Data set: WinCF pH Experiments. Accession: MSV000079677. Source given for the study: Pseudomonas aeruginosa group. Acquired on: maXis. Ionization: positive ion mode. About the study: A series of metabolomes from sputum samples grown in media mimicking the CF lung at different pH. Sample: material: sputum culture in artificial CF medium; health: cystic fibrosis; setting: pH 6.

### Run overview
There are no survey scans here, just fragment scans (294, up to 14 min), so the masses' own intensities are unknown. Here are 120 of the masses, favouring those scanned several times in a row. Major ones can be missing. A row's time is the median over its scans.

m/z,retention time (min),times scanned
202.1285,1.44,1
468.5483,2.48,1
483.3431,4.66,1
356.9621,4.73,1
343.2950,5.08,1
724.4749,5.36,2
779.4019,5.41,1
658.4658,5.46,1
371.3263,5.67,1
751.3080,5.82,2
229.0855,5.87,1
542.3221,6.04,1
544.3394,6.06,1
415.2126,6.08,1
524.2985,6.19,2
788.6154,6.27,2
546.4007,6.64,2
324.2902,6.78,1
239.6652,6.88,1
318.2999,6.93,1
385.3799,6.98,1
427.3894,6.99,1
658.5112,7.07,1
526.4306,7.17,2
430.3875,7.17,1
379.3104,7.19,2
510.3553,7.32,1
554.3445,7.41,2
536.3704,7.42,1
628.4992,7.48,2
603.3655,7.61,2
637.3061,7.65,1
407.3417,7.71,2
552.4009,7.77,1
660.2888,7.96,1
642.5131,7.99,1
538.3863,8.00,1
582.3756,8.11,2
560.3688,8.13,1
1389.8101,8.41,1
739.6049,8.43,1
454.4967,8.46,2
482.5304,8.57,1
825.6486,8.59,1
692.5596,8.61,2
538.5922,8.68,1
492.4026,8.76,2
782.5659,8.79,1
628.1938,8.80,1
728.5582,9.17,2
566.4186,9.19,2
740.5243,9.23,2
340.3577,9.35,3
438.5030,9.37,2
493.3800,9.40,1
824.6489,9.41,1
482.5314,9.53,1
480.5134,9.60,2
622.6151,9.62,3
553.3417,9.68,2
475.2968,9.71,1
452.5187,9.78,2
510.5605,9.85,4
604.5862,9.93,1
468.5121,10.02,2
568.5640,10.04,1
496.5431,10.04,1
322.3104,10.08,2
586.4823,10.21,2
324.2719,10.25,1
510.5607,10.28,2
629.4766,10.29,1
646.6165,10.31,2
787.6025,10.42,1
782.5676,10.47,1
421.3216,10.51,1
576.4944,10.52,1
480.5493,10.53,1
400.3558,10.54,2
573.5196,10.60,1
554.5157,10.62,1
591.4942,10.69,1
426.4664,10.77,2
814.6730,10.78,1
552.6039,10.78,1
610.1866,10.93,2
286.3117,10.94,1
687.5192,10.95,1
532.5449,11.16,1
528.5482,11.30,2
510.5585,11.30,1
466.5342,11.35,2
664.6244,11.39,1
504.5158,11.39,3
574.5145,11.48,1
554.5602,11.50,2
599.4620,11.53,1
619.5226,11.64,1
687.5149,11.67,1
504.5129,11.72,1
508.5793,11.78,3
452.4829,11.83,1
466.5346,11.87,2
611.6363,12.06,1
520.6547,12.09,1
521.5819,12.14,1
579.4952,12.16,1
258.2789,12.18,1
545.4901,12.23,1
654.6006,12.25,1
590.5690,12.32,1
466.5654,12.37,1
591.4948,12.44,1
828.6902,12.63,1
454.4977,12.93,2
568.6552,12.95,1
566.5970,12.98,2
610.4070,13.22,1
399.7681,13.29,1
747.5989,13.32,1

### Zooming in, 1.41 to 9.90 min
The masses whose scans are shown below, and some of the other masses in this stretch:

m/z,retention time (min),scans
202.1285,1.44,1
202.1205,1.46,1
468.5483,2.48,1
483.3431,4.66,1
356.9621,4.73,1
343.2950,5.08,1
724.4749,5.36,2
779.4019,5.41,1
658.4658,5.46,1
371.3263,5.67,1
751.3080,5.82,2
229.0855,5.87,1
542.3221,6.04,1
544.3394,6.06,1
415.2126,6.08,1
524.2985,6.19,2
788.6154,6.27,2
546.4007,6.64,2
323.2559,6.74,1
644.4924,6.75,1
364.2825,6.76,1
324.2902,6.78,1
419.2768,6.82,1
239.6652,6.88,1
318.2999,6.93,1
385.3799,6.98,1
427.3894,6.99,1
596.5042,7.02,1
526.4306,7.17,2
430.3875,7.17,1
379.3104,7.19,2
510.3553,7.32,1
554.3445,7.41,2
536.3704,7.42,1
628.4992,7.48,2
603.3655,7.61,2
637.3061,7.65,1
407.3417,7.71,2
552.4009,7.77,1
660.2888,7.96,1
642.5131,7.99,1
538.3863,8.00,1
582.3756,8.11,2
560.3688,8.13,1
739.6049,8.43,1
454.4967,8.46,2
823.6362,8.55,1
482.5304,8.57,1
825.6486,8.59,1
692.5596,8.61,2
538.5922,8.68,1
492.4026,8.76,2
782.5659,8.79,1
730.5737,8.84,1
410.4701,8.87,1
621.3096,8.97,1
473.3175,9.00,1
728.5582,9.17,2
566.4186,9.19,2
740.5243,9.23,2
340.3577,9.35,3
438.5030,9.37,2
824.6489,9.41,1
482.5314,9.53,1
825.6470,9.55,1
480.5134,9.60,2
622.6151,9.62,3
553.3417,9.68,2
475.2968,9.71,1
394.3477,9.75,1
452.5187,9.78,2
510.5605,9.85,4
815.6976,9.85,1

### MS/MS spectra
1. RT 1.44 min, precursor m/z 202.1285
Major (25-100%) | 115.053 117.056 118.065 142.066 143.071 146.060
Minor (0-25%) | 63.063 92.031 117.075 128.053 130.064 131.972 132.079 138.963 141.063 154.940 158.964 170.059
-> Formula: undetermined. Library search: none.

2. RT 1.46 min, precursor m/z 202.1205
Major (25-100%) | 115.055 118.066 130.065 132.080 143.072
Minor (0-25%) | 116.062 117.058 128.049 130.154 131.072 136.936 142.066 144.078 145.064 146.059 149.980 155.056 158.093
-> Low-mass fragments fit 142.066 C10H8N+, 132.080 C9H10N+, 130.065 C9H8N+, 128.049 C9H6N+. Formula: undetermined. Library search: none.

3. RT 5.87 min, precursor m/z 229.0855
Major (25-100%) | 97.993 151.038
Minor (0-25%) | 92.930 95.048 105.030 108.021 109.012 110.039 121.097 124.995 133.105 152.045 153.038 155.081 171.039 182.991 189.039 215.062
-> Likely formula C14H12O3 ([M+H]+, ion C14H13O3+). Much of the strong signal is not assigned to this ion.

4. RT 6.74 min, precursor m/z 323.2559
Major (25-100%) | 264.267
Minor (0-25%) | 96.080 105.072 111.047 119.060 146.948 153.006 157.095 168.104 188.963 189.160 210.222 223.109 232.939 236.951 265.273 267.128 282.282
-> Low-mass fragments fit 119.060 C7H7N2+, 96.080 C6H10N+. Formula: undetermined. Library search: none.

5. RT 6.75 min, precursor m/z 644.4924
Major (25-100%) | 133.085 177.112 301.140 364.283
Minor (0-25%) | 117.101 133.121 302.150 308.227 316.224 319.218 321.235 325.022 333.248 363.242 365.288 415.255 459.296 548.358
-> Tentative composition C32H70NO11+. This scan alone may not settle the call.

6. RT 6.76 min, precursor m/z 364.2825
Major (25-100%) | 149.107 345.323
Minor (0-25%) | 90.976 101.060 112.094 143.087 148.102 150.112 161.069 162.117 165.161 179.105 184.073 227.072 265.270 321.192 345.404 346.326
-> Low-mass fragments fit 149.107 C9H13N2+, 101.060 C5H9O2+. Formula: undetermined. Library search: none.

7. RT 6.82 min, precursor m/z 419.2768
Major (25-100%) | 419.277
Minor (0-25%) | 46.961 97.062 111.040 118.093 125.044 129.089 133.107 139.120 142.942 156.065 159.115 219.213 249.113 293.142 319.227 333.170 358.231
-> Tentative composition C23H40NaO5+. Another ion of the same compound would help confirm this.

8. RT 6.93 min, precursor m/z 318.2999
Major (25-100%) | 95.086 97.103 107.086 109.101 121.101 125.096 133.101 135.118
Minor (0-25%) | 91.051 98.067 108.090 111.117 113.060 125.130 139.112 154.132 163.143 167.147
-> Tentative composition C18H40NO3+.

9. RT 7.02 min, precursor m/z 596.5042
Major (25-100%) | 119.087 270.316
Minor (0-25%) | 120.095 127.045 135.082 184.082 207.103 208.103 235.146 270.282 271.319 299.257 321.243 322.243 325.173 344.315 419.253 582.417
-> Formula: undetermined. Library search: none.

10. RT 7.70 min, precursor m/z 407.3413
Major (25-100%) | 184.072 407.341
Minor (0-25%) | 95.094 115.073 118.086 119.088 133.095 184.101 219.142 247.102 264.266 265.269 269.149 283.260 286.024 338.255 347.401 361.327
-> Low-mass fragments fit 118.086 C5H12NO2+. Formula: undetermined. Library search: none.

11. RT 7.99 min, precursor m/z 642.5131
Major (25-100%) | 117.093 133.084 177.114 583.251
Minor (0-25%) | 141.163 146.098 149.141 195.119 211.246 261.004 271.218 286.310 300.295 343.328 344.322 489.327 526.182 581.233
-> Tentative composition C33H72NO10+. Much of the strong signal is not assigned to this ion.

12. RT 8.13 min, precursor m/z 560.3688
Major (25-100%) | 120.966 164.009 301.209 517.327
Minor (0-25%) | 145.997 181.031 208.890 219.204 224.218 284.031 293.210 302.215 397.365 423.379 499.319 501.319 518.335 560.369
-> Probably LPE 22:0, C27H56NO7P, as [M+Na]+. Estimated probability 0.74.
Annotated peaks:
- 560.369 = C27H56NNaO7P+ precursor
- 517.327 = C25H51NaO7P+ (C2H5N lost)
- 423.379 = C25H52NaO3+
- 397.365 = C25H49O3+
- 145.997 = C2H6NNaO3P+

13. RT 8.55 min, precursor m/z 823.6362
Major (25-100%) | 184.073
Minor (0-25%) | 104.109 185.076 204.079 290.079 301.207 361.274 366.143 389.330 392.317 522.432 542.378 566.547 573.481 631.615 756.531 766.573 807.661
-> Tentative composition C47H88N2O7P+.
Annotated peaks:
- 766.573 = C44H81NO7P+ (C3H7N lost)
- 566.547 = C36H72NO3+
- 392.317 = C24H42NO3+
- 184.073 = C5H15NO4P+

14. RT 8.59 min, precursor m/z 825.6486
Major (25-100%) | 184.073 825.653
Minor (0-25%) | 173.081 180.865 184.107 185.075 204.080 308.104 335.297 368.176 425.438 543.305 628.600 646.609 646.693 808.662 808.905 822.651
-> Tentative composition C47H90N2O7P+. Estimated probability 0.74.
Annotated peaks:
- 825.653 = C47H90N2O7P+ precursor
- 646.609 = C42H80NO3+
- 628.600 = C42H78NO2+
- 308.104 = C15H19NO4P+
- 204.080 = C15H10N+
- 184.073 = C5H15NO4P+
- 173.081 = C8H13O4+

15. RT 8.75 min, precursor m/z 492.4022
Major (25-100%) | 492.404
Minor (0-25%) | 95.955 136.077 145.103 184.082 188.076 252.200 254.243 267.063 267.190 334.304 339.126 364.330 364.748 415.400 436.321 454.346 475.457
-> Tentative composition C28H55NNaO4+. Another ion of the same compound would help confirm this.

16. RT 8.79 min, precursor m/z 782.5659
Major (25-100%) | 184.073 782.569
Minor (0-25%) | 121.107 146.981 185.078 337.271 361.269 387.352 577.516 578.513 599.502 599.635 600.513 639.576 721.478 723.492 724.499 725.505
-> Composition C42H82NNaO8P+; not identified further. Estimated probability 0.97. Likely class: Glycerophospholipids.
Annotated peaks:
- 782.569 = C42H82NNaO8P+ precursor
- 725.505 = C39H75NaO8P+ (C3H7N lost)
- 723.492 = C39H73NaO8P+ (C3H9N lost)
- 146.981 = C2H5NaO4P+

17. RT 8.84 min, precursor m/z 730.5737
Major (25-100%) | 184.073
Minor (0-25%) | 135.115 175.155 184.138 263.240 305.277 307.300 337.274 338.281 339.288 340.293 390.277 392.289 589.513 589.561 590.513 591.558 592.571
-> Composition C41H81NO7P+; not identified further. Estimated probability 0.91. Likely class: Glycerophospholipids.
Annotated peaks:
- 339.288 = C21H39O3+
- 337.274 = C21H37O3+
- 184.073 = C5H15NO4P+

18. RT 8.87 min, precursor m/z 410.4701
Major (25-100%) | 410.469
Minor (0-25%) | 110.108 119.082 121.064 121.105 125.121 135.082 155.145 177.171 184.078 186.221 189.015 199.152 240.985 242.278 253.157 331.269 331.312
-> Tentative composition C28H60N+. This scan alone may not settle the call. Much of the strong signal is not assigned to this ion.

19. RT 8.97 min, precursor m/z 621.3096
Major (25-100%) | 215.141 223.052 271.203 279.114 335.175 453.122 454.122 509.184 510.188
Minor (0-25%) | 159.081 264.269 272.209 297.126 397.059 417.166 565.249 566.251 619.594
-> Likely formula C33H50O7P2 ([M+H]+, ion C33H51O7P2+). Estimated probability 0.92.
Annotated peaks:
- 565.249 = C29H43O7P2+ (C4H8 lost)
- 509.184 = C25H35O7P2+
- 453.122 = C21H27O7P2+
- 397.059 = C17H19O7P2+
- 279.114 = C15H20O3P+
- 223.052 = C11H12O3P+
- 215.141 = C15H19O+
- 159.081 = C11H11O+

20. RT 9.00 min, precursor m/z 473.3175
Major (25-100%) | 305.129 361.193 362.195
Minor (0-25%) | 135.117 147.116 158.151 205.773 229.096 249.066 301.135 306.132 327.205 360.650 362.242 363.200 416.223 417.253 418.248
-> Likely formula C29H45O3P ([M+H]+, ion C29H46O3P+). Estimated probability 0.88. Likely class: Benzene and substituted derivatives.
Annotated peaks:
- 417.253 = C25H38O3P+ (C4H8 lost)
- 361.193 = C21H30O3P+
- 305.129 = C17H22O3P+
- 249.066 = C13H14O3P+
- 147.116 = C11H15+
- 135.117 = C10H15+
Candidates for C29H45O3P [M+H]+, with the chance of each:
- bis(2,4-ditert-butylphenyl) methyl phosphite, COP(Oc1ccc(C(C)(C)C)cc1C(C)(C)C)Oc1ccc(C(C)(C)C)cc1C(C)(C)C, p=0.29
- CC(C)(C)c1ccc(OP(C)(=O)Oc2ccc(C(C)(C)C)cc2C(C)(C)C)c(C(C)(C)C)c1, p=0.09
- Cc1cc(C(C)(C)C)c(OP(O)Oc2ccc(C(C)(C)C)cc2C(C)(C)C)c(C(C)(C)C)c1, p=0.04
- not listed, p=0.58

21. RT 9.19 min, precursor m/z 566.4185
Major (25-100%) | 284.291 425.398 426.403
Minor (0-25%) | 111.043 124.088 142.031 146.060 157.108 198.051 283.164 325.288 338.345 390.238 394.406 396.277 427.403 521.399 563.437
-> Fragments are those of a lysophosphatidylethanolamine. Mass fits LPE 24:0, C29H60NO7P, as [M+H]+. Branching and the place of the chain on the backbone are not determined.
Annotated peaks:
- 521.399 = C28H58O6P+ (CH3NO lost)
- 425.398 = C27H53O3+
- 394.406 = C26H52NO+
- 146.060 = C9H8NO+

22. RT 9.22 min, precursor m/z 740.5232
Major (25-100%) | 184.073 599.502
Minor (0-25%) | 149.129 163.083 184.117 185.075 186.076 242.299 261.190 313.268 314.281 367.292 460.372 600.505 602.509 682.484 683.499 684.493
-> Composition C41H75NO8P+; not identified further. Estimated probability 0.98. Likely class: Glycerophospholipids.
Annotated peaks:
- 684.493 = C38H71NO7P+ (C3H4O lost)
- 683.499 = C39H72O7P+ (C2H3NO lost)
- 682.484 = C38H69NO7P+ (C3H6O lost)
- 599.502 = C39H67O4+
- 184.073 = C5H15NO4P+

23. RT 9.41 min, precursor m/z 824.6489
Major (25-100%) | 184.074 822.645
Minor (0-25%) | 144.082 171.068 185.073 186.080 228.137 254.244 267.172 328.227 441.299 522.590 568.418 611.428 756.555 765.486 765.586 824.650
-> A weak lead: PC O-40:4, C48H90NO7P, [M+H]+. This scan alone may not settle the call. Estimated probability 0.68.
Annotated peaks:
- 328.227 = C21H30NO2+
- 184.074 = C5H15NO4P+

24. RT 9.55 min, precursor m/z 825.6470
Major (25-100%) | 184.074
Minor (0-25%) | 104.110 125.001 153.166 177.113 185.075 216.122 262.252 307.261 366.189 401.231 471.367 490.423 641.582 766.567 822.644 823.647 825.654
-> Tentative composition C47H90N2O7P+. Estimated probability 0.79.
Annotated peaks:
- 825.654 = C47H90N2O7P+ precursor
- 490.423 = C31H56NO3+
- 307.261 = C20H35O2+
- 262.252 = C18H32N+
- 216.122 = C10H18NO4+
- 184.074 = C5H15NO4P+

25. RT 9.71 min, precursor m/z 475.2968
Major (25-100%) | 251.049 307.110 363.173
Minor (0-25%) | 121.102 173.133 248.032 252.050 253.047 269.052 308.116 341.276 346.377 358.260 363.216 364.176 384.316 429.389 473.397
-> Tentative composition C28H44O4P+. Estimated probability 0.81. Likely class: Organic phosphoric acids and derivatives.
Annotated peaks:
- 363.173 = C20H28O4P+
- 308.116 = C16H21O4P+•
- 307.110 = C16H20O4P+
- 121.102 = C9H13+
Candidates for C28H43O4P [M+H]+, with the chance of each:
- CC(C)(C)CC(C)(C)c1ccc(OP(=O)(O)Oc2ccc(C(C)(C)CC(C)(C)C)cc2)cc1, p=0.35
- bis(2,4-ditert-butylphenyl) hydrogen phosphate, CC(C)(C)c1ccc(OP(=O)(O)Oc2ccc(C(C)(C)C)cc2C(C)(C)C)c(C(C)(C)C)c1, p=0.09
- not listed, p=0.56

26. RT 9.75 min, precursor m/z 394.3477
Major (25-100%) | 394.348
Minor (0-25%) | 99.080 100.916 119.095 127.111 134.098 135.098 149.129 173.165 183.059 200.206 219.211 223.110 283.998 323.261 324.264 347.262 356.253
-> Tentative composition C28H44N+.

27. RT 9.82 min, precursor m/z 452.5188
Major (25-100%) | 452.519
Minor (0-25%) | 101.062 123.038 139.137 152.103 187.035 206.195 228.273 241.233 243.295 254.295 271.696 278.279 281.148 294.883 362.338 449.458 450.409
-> Tentative composition C31H66N+.

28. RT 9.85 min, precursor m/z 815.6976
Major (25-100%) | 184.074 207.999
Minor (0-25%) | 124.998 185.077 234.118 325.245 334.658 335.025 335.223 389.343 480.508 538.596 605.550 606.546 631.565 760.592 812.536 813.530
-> Fragments are those of a sphingomyelin. Mass fits SM 42:1;O2, C47H95N2O6P, as [M+H]+.
Annotated peaks:
- 207.999 = C5H7NO6P+
- 184.074 = C5H15NO4P+

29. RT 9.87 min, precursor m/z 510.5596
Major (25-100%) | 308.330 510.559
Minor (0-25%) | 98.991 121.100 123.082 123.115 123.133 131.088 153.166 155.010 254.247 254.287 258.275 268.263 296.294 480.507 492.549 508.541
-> Tentative composition C34H72NO+. This scan alone may not settle the call. Much of the strong signal is not assigned to this ion.

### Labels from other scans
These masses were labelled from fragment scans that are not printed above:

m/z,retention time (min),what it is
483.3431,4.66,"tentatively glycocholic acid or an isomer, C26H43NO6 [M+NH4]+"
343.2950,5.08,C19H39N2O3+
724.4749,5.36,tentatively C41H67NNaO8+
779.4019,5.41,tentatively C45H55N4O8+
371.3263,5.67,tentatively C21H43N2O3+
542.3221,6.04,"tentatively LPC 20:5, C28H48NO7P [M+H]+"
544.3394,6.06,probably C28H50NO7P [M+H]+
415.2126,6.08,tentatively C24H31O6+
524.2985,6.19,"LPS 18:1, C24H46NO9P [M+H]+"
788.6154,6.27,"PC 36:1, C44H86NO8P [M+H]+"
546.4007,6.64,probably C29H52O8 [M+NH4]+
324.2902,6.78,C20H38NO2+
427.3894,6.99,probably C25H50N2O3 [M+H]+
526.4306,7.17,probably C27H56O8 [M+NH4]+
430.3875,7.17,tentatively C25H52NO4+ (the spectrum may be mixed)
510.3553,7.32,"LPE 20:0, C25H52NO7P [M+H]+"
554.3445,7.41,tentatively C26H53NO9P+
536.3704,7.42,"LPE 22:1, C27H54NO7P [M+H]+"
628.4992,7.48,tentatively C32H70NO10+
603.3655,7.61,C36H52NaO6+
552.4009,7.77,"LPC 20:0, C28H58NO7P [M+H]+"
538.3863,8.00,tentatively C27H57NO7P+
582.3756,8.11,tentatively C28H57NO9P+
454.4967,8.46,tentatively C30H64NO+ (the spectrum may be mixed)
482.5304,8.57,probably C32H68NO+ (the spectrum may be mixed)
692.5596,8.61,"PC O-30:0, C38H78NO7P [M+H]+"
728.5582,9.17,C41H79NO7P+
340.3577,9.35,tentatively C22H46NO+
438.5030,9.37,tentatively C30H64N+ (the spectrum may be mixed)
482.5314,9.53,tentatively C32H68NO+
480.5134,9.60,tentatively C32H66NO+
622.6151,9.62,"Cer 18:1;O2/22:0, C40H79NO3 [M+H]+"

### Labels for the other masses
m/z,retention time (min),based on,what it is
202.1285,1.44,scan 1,unlabelled
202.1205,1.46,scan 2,unlabelled
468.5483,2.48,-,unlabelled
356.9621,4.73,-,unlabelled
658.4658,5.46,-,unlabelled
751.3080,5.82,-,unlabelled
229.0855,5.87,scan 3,probably C14H12O3 [M+H]+ (the spectrum may be mixed)
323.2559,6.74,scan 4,unlabelled
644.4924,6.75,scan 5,tentatively C32H70NO11+
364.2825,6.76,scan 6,unlabelled
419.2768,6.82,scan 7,tentatively C23H40NaO5+
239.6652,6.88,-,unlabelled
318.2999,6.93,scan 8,tentatively C18H40NO3+
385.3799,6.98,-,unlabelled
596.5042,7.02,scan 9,unlabelled
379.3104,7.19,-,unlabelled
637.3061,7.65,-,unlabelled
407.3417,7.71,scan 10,unlabelled
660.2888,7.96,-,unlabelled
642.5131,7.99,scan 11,tentatively C33H72NO10+ (the spectrum may be mixed)
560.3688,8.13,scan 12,"likely LPE 22:0, C27H56NO7P [M+Na]+"
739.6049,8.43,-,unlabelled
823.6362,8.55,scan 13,tentatively C47H88N2O7P+
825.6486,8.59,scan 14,tentatively C47H90N2O7P+
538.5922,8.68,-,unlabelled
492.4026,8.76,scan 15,tentatively C28H55NNaO4+
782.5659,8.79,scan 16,C42H82NNaO8P+
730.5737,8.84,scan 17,C41H81NO7P+
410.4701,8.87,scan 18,tentatively C28H60N+ (the spectrum may be mixed)
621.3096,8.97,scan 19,probably C33H50O7P2 [M+H]+
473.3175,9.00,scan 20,probably C29H45O3P [M+H]+
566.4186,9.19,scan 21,"LPE 24:0, C29H60NO7P [M+H]+"
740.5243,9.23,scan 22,C41H75NO8P+
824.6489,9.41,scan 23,"tentatively PC O-40:4, C48H90NO7P [M+H]+"
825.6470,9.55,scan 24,tentatively C47H90N2O7P+
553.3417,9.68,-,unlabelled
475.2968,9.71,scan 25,tentatively C28H44O4P+
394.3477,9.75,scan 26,tentatively C28H44N+
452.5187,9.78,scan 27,tentatively C31H66N+
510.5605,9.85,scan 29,tentatively C34H72NO+ (the spectrum may be mixed)
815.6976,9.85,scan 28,"SM 42:1;O2, C47H95N2O6P [M+H]+"